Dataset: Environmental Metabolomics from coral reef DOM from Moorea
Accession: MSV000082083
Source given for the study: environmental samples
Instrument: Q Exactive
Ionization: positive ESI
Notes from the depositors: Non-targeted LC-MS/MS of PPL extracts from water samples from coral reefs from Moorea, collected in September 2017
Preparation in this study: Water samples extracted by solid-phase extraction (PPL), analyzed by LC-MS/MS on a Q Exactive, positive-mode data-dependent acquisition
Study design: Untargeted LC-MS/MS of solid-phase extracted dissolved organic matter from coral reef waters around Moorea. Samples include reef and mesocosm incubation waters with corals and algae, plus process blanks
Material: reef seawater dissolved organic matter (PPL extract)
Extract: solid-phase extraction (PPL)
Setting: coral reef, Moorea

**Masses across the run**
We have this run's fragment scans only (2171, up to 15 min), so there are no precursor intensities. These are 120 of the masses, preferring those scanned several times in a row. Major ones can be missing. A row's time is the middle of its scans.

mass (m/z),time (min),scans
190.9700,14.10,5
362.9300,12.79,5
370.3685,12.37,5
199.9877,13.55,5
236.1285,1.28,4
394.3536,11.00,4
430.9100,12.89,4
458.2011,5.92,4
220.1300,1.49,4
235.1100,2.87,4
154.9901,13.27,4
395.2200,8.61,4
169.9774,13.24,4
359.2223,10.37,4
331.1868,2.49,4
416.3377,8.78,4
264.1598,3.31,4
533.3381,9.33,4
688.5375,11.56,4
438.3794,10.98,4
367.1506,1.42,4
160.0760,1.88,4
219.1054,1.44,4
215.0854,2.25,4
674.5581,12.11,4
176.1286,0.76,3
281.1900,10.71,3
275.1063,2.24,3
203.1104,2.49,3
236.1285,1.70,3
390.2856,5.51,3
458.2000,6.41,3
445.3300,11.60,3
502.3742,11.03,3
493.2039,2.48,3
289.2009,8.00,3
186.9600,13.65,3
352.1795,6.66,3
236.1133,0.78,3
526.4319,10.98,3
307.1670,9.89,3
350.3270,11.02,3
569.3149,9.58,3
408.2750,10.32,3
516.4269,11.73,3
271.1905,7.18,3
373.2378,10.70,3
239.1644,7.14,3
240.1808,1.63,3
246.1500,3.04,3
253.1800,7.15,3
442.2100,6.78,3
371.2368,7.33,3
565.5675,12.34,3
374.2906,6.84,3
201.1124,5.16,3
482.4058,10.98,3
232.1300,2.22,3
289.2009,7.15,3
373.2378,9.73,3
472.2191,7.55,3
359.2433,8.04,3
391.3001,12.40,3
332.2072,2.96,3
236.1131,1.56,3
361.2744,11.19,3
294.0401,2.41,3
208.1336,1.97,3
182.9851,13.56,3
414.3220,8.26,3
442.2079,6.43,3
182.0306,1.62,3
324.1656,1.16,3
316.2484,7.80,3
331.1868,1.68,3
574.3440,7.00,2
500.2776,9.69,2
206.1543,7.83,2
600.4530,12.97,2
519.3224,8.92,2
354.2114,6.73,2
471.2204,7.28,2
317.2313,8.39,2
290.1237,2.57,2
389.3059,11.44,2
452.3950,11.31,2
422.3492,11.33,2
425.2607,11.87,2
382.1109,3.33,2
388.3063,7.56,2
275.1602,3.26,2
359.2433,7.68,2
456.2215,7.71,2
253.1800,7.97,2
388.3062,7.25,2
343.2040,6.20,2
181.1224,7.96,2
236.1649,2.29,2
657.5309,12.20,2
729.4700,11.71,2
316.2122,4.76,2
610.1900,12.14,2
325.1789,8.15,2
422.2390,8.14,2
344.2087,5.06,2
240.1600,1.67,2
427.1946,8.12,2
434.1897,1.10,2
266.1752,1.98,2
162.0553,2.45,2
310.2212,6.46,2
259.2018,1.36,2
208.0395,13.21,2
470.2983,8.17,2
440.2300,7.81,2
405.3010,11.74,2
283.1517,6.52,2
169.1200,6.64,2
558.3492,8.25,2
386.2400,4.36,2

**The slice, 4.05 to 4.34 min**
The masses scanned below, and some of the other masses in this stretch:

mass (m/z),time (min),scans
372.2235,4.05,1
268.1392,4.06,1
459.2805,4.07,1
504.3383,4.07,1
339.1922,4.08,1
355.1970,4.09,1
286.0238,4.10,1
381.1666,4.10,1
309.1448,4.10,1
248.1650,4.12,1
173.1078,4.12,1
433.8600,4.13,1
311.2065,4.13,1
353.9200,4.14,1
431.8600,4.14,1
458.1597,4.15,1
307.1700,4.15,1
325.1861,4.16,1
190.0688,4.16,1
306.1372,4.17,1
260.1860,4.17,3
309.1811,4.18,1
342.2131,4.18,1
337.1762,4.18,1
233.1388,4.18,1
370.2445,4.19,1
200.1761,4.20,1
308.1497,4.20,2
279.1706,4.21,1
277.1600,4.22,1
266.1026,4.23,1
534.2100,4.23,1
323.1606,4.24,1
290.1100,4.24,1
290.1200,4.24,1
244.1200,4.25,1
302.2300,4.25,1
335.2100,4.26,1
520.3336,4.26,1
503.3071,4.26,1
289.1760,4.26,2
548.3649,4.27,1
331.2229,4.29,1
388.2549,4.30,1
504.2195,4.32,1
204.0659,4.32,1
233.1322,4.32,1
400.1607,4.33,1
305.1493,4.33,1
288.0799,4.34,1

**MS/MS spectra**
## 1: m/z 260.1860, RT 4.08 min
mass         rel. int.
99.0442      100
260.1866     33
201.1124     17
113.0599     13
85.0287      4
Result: Composition C13H26NO4+; not identified further.
Peaks:
m/z 85.0287 C4H5O2+
m/z 99.0442 C5H7O2+
m/z 113.0599 C6H9O2+
m/z 201.1124 C10H17O4+ (C3H9N lost)
m/z 260.1866 C13H26NO4+ (precursor)

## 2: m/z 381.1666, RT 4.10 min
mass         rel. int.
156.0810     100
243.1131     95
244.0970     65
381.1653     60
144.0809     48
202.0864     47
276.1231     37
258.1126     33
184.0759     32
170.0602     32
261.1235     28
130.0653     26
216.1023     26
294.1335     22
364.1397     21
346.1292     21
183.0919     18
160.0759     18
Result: Level 4: C18H24N2O7 | [M+H]+.
Peaks:
m/z 130.0653 C9H8N+
m/z 144.0809 C10H10N+
m/z 156.0810 C11H10N+
m/z 160.0759 C10H10NO+
m/z 170.0602 C11H8NO+
m/z 183.0919 C12H11N2+
m/z 184.0759 C12H10NO+
m/z 202.0864 C12H12NO2+
m/z 216.1023 C13H14NO2+
m/z 243.1131 C14H15N2O2+
m/z 244.0970 C14H14NO3+
m/z 258.1126 C15H16NO3+
m/z 261.1235 C14H17N2O3+
m/z 276.1231 C15H18NO4+
m/z 294.1335 C15H20NO5+ (C3H5NO2 lost)
m/z 346.1292 C18H20NO6+ (H2O + NH3 lost)
m/z 364.1397 C18H22NO7+ (NH3 lost)
m/z 381.1653 C18H25N2O7+ (precursor)

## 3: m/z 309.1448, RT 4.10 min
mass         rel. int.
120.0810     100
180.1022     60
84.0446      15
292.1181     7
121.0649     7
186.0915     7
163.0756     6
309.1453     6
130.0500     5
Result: Composition C15H21N2O5+; not identified further.
Peaks:
m/z 84.0446 C4H6NO+
m/z 120.0810 C8H10N+
m/z 121.0649 C8H9O+
m/z 130.0500 C5H8NO3+
m/z 163.0756 C10H11O2+
m/z 180.1022 C10H14NO2+
m/z 186.0915 C12H12NO+
m/z 292.1181 C15H18NO5+ (NH3 lost)
m/z 309.1453 C15H21N2O5+ (precursor)

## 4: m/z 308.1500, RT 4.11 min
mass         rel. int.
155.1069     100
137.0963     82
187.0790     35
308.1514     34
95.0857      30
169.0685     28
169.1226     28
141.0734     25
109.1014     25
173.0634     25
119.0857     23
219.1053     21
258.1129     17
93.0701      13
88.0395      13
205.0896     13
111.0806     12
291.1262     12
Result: Ion C16H22NO5+, likely [M+H]+ of C16H21NO5; structure open. This scan alone may not settle the call.
Peaks:
m/z 88.0395 C3H6NO2+
m/z 93.0701 C7H9+
m/z 95.0857 C7H11+
m/z 109.1014 C8H13+
m/z 111.0806 C7H11O+
m/z 119.0857 C9H11+
m/z 137.0963 C9H13O+
m/z 155.1069 C9H15O2+
m/z 169.1226 C10H17O2+
m/z 205.0896 C15H11N+•
m/z 219.1053 C16H13N+•
m/z 258.1129 C15H16NO3+
m/z 308.1514 C16H22NO5+ (precursor)

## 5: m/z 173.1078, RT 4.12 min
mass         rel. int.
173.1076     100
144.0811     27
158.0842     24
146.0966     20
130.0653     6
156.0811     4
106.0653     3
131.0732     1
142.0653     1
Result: Composition C11H13N2+; not identified further.
Peaks:
m/z 106.0653 C7H8N+ (C4H5N lost)
m/z 130.0653 C9H8N+ (C2H5N lost)
m/z 142.0653 C10H8N+ (CH5N lost)
m/z 144.0811 C10H10N+ (CH3N lost)
m/z 146.0966 C10H12N+ (HCN lost)
m/z 156.0811 C11H10N+ (NH3 lost)
m/z 158.0842 C10H10N2+•
m/z 173.1076 C11H13N2+ (precursor)

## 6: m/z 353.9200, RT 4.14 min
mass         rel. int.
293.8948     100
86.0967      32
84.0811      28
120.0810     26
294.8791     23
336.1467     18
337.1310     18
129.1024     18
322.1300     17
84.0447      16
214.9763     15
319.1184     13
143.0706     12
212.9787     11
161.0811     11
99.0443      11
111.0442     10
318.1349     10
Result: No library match. Formula: undetermined. By mass alone: 143.0706 C7H11O3+, 129.1024 C6H13N2O+, 120.0810 C8H10N+, 111.0442 C6H7O2+, 99.0443 C5H7O2+, 86.0967 C5H12N+, 84.0811 C5H10N+, 84.0447 C4H6NO+.

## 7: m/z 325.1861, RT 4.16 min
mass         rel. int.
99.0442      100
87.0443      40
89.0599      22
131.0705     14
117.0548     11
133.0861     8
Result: Ion C14H29O8+, likely [M+H]+ of C14H28O8; structure open.
Chance of each structure for C14H28O8 [M+H]+:
COC(=O)CCOCCOCCOCCOCCOCCO 0.14
none of these 0.86
Peaks:
m/z 87.0443 C4H7O2+
m/z 89.0599 C4H9O2+
m/z 99.0442 C5H7O2+
m/z 117.0548 C5H9O3+
m/z 131.0705 C6H11O3+
m/z 133.0861 C6H13O3+

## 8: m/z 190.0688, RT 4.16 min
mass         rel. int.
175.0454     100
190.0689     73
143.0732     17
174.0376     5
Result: Composition C11H12NS+; not identified further.
Peaks:
m/z 143.0732 C10H9N+•
m/z 174.0376 C10H8NS+ (CH4 lost)
m/z 175.0454 C10H9NS+•
m/z 190.0689 C11H12NS+ (precursor)

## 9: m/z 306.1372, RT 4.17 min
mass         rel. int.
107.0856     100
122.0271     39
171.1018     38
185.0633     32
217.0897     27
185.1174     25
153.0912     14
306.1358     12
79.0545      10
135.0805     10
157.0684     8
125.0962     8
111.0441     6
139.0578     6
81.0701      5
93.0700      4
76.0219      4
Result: Composition C13H24NO5S+; not identified further.
Peaks:
m/z 76.0219 C2H6NS+
m/z 79.0545 C6H7+
m/z 81.0701 C6H9+
m/z 93.0700 C7H9+
m/z 107.0856 C8H11+
m/z 111.0441 C6H7O2+
m/z 122.0271 C3H8NO2S+
m/z 125.0962 C8H13O+
m/z 135.0805 C9H11O+
m/z 139.0578 C8H11S+
m/z 153.0912 C9H13O2+
m/z 157.0684 C8H13OS+
m/z 171.1018 C9H15O3+
m/z 185.0633 C9H13O2S+
m/z 185.1174 C10H17O3+
m/z 217.0897 C10H17O3S+ (C3H7NO2 lost)
m/z 306.1358 C13H24NO5S+ (precursor)

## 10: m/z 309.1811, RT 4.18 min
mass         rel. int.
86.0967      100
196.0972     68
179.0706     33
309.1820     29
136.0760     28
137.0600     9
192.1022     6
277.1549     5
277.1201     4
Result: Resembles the [M+H]+ spectrum of Ile-Tyr (CCC(C)C(N)C(=O)NC(Cc1ccc(O)cc1)C(=O)O, m/z 295.1652); the precursor differs by +CH2. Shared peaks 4, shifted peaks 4. Formula C16H24N2O4, [M+H]+. Reads as one more CH2 (methylated form or homolog). The link is tentative.
Peaks:
m/z 86.0967 C5H12N+
m/z 136.0760 C8H10NO+
m/z 137.0600 C8H9O2+
m/z 179.0706 C10H11O3+
m/z 196.0972 C10H14NO3+
m/z 309.1820 C16H25N2O4+ (precursor)

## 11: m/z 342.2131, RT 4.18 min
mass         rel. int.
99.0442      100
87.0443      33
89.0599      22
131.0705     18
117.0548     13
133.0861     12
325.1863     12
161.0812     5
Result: Comes out with scan 7, and the two masses fit one molecule, C14H28O8, as [M+H]+ there and [M+NH4]+ here. That would make the ion C14H32NO8+.
Chance of each structure for C14H28O8 [M+NH4]+:
COC(=O)CCOCCOCCOCCOCCOCCO 0.23
none of these 0.77
Peaks:
m/z 87.0443 C4H7O2+
m/z 89.0599 C4H9O2+
m/z 99.0442 C5H7O2+
m/z 117.0548 C5H9O3+
m/z 131.0705 C6H11O3+
m/z 133.0861 C6H13O3+
m/z 161.0812 C7H13O4+
m/z 325.1863 C14H29O8+ (NH3 lost)

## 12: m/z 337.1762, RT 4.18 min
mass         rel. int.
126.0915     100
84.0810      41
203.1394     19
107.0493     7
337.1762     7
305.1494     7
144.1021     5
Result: Ion C17H25N2O5+, likely [M+H]+ of C17H24N2O5; structure open.
Peaks:
m/z 84.0810 C5H10N+
m/z 107.0493 C7H7O+
m/z 126.0915 C7H12NO+
m/z 144.1021 C7H14NO2+
m/z 203.1394 C9H19N2O3+
m/z 305.1494 C16H21N2O4+ (CH4O lost)
m/z 337.1762 C17H25N2O5+ (precursor)

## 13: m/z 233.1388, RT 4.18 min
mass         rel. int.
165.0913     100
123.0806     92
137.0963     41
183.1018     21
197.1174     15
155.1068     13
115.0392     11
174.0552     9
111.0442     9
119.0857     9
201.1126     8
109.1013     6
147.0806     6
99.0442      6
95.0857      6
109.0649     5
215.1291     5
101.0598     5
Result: Ion C11H21O5+, likely [M+H]+ of C11H20O5; structure open.
Peaks:
m/z 95.0857 C7H11+
m/z 99.0442 C5H7O2+
m/z 101.0598 C5H9O2+
m/z 109.0649 C7H9O+
m/z 109.1013 C8H13+
m/z 111.0442 C6H7O2+
m/z 115.0392 C5H7O3+
m/z 119.0857 C9H11+
m/z 123.0806 C8H11O+
m/z 137.0963 C9H13O+
m/z 147.0806 C10H11O+
m/z 155.1068 C9H15O2+ (C2H6O3 lost)
m/z 165.0913 C10H13O2+
m/z 183.1018 C10H15O3+
m/z 197.1174 C11H17O3+ (2 H2O lost)
m/z 201.1126 C10H17O4+ (CH4O lost)

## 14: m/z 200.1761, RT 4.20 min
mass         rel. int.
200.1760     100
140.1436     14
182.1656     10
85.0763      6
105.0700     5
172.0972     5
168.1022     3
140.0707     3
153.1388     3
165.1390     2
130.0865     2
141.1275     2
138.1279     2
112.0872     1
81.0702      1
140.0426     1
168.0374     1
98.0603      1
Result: Composition C10H22N3O+; not identified further.
Peaks:
m/z 81.0702 C6H9+
m/z 85.0763 C4H9N2+
m/z 98.0603 C5H8NO+
m/z 105.0700 C8H9+
m/z 112.0872 C5H10N3+ (C5H12O lost)
m/z 138.1279 C9H16N+ (CH6N2O lost)
m/z 140.1436 C9H18N+ (CH4N2O lost)
m/z 141.1275 C9H17O+ (CH5N3 lost)
m/z 153.1388 C9H17N2+ (CH5NO lost)
m/z 165.1390 C10H17N2+ (H2O + NH3 lost)
m/z 182.1656 C10H20N3+ (H2O lost)
m/z 200.1760 C10H22N3O+ (precursor)

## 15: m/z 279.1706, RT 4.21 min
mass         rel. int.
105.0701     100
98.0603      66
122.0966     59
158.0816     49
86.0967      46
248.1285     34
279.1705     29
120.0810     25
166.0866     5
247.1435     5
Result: Ion C15H23N2O3+, likely [M+H]+ of C15H22N2O3; structure open.
Peaks:
m/z 86.0967 C5H12N+
m/z 98.0603 C5H8NO+
m/z 105.0701 C8H9+
m/z 120.0810 C8H10N+
m/z 122.0966 C8H12N+
m/z 158.0816 C7H12NO3+
m/z 166.0866 C9H12NO2+
m/z 247.1435 C14H19N2O2+ (CH4O lost)
m/z 248.1285 C14H18NO3+ (CH5N lost)
m/z 279.1705 C15H23N2O3+ (precursor)

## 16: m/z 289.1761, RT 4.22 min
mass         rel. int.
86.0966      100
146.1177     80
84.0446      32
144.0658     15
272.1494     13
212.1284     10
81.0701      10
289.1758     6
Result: Ion C13H25N2O5+, likely [M+H]+ of C13H24N2O5; structure open.
Chance of each structure for C13H24N2O5 [M+H]+:
COC(=O)C(N)CCC(=O)NC(CC(C)C)C(=O)OC (in silico) 0.13
none of these 0.87
Peaks:
m/z 81.0701 C6H9+
m/z 84.0446 C4H6NO+
m/z 86.0966 C5H12N+
m/z 144.0658 C6H10NO3+
m/z 146.1177 C7H16NO2+
m/z 212.1284 C11H18NO3+ (C2H7NO2 lost)
m/z 272.1494 C13H22NO5+ (NH3 lost)
m/z 289.1758 C13H25N2O5+ (precursor)

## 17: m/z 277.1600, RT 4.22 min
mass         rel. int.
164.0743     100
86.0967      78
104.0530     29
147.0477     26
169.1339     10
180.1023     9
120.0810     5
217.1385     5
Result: Ion C12H25N2O3S+, likely [M+H]+ of C12H24N2O3S; structure open.
Chance of each structure for C12H24N2O3S [M+H]+:
COC(=O)C(CCSC)NC(=O)C(N)CC(C)C (in silico) 0.12
none of these 0.88
Peaks:
m/z 86.0967 C5H12N+
m/z 104.0530 C4H10NS+
m/z 120.0810 C8H10N+
m/z 147.0477 C6H11O2S+
m/z 164.0743 C6H14NO2S+
m/z 169.1339 C9H17N2O+
m/z 180.1023 C10H14NO2+

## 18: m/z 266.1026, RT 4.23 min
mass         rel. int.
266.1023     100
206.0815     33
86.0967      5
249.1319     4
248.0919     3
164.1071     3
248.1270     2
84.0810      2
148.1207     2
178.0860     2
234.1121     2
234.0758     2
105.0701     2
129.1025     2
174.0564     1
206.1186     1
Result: Composition C13H16NO5+; not identified further.
Peaks:
m/z 84.0810 C5H10N+
m/z 86.0967 C5H12N+
m/z 105.0701 C8H9+
m/z 164.1071 C10H14NO+
m/z 178.0860 C10H12NO2+ (C3H4O3 lost)
m/z 206.0815 C11H12NO3+ (C2H4O2 lost)
m/z 234.0758 C12H12NO4+ (CH4O lost)
m/z 248.0919 C13H14NO4+ (H2O lost)
m/z 266.1023 C13H16NO5+ (precursor)

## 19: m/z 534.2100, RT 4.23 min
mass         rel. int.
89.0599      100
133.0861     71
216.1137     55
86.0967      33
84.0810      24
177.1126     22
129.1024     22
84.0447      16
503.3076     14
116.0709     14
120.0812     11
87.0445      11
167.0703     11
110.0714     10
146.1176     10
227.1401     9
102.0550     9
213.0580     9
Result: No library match. Formula: undetermined. By mass alone: 146.1176 C7H16NO2+, 133.0861 C6H13O3+, 129.1024 C6H13N2O+, 120.0812 C8H10N+, 116.0709 C5H10NO2+, 110.0714 C5H8N3+, 102.0550 C4H8NO2+, 89.0599 C4H9O2+, 87.0445 C4H7O2+, 86.0967 C5H12N+, 84.0810 C5H10N+, 84.0447 C4H6NO+.

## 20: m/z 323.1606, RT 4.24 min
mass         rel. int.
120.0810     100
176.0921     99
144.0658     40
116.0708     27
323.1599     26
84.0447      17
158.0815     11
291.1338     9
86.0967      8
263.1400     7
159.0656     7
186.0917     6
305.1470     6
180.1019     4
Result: Likely COC(=O)CCC(NC(=O)C(N)Cc1ccccc1)C(=O)OC or a close isomer (C16H22N2O5, [M+H]+). Likely class: Carboxylic acids and derivatives.
Peaks:
m/z 84.0447 C4H6NO+
m/z 86.0967 C5H12N+
m/z 116.0708 C5H10NO2+
m/z 120.0810 C8H10N+
m/z 144.0658 C6H10NO3+
m/z 158.0815 C7H12NO3+
m/z 159.0656 C7H11O4+
m/z 176.0921 C7H14NO4+
m/z 180.1019 C10H14NO2+
m/z 186.0917 C12H12NO+
m/z 263.1400 C14H19N2O3+ (C2H4O2 lost)
m/z 291.1338 C15H19N2O4+ (CH4O lost)
m/z 323.1599 C16H23N2O5+ (precursor)

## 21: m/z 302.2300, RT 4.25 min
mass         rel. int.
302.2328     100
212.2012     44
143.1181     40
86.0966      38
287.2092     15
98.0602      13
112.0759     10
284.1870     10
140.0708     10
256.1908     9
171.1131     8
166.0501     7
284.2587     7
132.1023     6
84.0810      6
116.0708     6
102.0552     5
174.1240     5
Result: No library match. Formula: undetermined. By mass alone: 102.0552 C4H8NO2+, 98.0602 C5H8NO+, 86.0966 C5H12N+, 84.0810 C5H10N+.

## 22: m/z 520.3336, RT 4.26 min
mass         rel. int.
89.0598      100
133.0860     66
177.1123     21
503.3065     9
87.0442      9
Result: Level 2: undecaethylene glycol | C22H46O12 | [M+NH4]+ | C(COCCOCCOCCOCCOCCOCCOCCOCCO)OCCOCCO.
Peaks:
m/z 87.0442 C4H7O2+
m/z 89.0598 C4H9O2+ from *CCOCCO
m/z 133.0860 C6H13O3+ from *CCOCCOCCO
m/z 177.1123 C8H17O4+ from *CCOCCOCCOCCO
m/z 503.3065 C22H47O12+ (NH3 lost)

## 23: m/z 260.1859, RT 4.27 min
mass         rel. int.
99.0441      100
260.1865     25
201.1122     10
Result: Composition C13H26NO4+; not identified further.
Chance of each structure for C13H26NO4 [M]+:
[4-carboxy-3-(3-methylbutanoyloxy)butyl]-trimethylazanium, CC(C)CC(=O)OC(CC[N+](C)(C)C)CC(=O)O 0.09
(4-carboxy-3-pentanoyloxybutyl)-trimethylazanium, CCCCC(=O)OC(CC[N+](C)(C)C)CC(=O)O 0.05
none of these 0.86
Peaks:
m/z 99.0441 C5H7O2+
m/z 201.1122 C10H17O4+ (C3H9N lost)
m/z 260.1865 C13H26NO4+ (precursor)

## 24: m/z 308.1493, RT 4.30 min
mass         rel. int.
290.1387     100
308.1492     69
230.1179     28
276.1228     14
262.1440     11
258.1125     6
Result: Ion C16H22NO5+, likely [M+H]+ of C16H21NO5; structure open.
Peaks:
m/z 230.1179 C14H16NO2+ (C2H6O3 lost)
m/z 258.1125 C15H16NO3+
m/z 262.1440 C15H20NO3+ (CH2O2 lost)
m/z 276.1228 C15H18NO4+ (CH4O lost)
m/z 290.1387 C16H20NO4+ (H2O lost)
m/z 308.1492 C16H22NO5+ (precursor)

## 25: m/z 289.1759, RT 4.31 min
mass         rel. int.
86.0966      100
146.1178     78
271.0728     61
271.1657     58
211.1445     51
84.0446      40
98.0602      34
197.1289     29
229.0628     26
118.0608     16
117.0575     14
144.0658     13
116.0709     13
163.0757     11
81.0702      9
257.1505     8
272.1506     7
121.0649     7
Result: Ion C13H25N2O5+, likely [M+H]+ of C13H24N2O5; structure open.
Peaks:
m/z 81.0702 C6H9+
m/z 84.0446 C4H6NO+
m/z 86.0966 C5H12N+
m/z 98.0602 C5H8NO+
m/z 116.0709 C5H10NO2+
m/z 117.0575 C8H7N+•
m/z 121.0649 C8H9O+
m/z 144.0658 C6H10NO3+
m/z 146.1178 C7H16NO2+
m/z 163.0757 C10H11O2+
m/z 197.1289 C10H17N2O2+ (C3H8O3 lost)
m/z 211.1445 C11H19N2O2+ (C2H6O3 lost)
m/z 257.1505 C12H21N2O4+ (CH4O lost)
m/z 271.1657 C13H23N2O4+ (H2O lost)
m/z 272.1506 C13H22NO5+ (NH3 lost)

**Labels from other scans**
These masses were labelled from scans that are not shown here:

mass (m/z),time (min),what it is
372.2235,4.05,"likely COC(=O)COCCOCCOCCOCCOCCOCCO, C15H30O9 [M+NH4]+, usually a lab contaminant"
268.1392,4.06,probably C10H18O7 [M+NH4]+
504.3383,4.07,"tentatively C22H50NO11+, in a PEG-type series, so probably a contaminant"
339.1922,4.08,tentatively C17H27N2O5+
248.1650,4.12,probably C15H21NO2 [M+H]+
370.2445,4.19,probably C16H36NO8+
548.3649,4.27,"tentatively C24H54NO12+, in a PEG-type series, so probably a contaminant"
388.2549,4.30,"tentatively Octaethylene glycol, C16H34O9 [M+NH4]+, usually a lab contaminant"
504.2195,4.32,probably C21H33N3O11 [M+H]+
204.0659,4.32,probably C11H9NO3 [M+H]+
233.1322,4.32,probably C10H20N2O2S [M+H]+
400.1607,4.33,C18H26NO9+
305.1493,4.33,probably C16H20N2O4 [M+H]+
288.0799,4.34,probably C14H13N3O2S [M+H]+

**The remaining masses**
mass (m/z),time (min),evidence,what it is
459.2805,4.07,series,"likely an ethoxylated polymer, in a series with steps of C2H4O"
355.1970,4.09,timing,"probably [M+H]+ of the molecule that gives 372.2235 (likely COC(=O)COCCOCCOCCOCCOCCOCCO), usually a lab contaminant"
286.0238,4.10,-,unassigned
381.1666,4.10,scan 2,probably C18H24N2O7 [M+H]+
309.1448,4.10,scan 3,C15H21N2O5+
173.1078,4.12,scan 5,C11H13N2+
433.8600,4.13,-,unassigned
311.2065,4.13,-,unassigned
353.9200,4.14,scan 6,unassigned
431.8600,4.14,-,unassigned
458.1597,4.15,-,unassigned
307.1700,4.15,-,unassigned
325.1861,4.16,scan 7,probably C14H28O8 [M+H]+
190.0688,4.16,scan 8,C11H12NS+
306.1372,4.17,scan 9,C13H24NO5S+
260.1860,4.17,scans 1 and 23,C13H26NO4+
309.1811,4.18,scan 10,probably C16H24N2O4 [M+H]+
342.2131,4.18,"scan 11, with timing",probably [M+NH4]+ of the molecule that gives 325.1861 (C14H28O8)
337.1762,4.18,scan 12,probably C17H24N2O5 [M+H]+
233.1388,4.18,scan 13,probably C11H20O5 [M+H]+
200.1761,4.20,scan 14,C10H22N3O+
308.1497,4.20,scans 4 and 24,probably C16H21NO5 [M+H]+
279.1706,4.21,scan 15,probably C15H22N2O3 [M+H]+
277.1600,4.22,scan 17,probably C12H24N2O3S [M+H]+
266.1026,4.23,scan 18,C13H16NO5+
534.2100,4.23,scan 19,unassigned
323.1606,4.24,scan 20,"likely COC(=O)CCC(NC(=O)C(N)Cc1ccccc1)C(=O)OC or an isomer, C16H22N2O5 [M+H]+"
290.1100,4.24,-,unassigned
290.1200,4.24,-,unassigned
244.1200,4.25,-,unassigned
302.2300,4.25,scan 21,unassigned
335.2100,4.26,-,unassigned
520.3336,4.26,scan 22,"putatively undecaethylene glycol, C22H46O12 [M+NH4]+, usually a lab contaminant"
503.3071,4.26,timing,"probably [M+H]+ of the molecule that gives 520.3336 (putatively undecaethylene glycol), usually a lab contaminant"
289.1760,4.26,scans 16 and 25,probably C13H24N2O5 [M+H]+
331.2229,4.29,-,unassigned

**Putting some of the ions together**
- At 4.05 min, 2 masses probably come from one molecule, likely COC(=O)COCCOCCOCCOCCOCCOCCO (C15H30O9), usually a lab contaminant: 372.2235 [M+NH4]+ and 355.1970 [M+H]+.
- At 4.16 min, 2 masses probably come from one molecule, C14H28O8: 325.1861 [M+H]+ and 342.2131 [M+NH4]+.
- At 4.26 min, 2 masses probably come from one molecule, putatively undecaethylene glycol (C22H46O12), usually a lab contaminant: 520.3336 [M+NH4]+ and 503.3071 [M+H]+.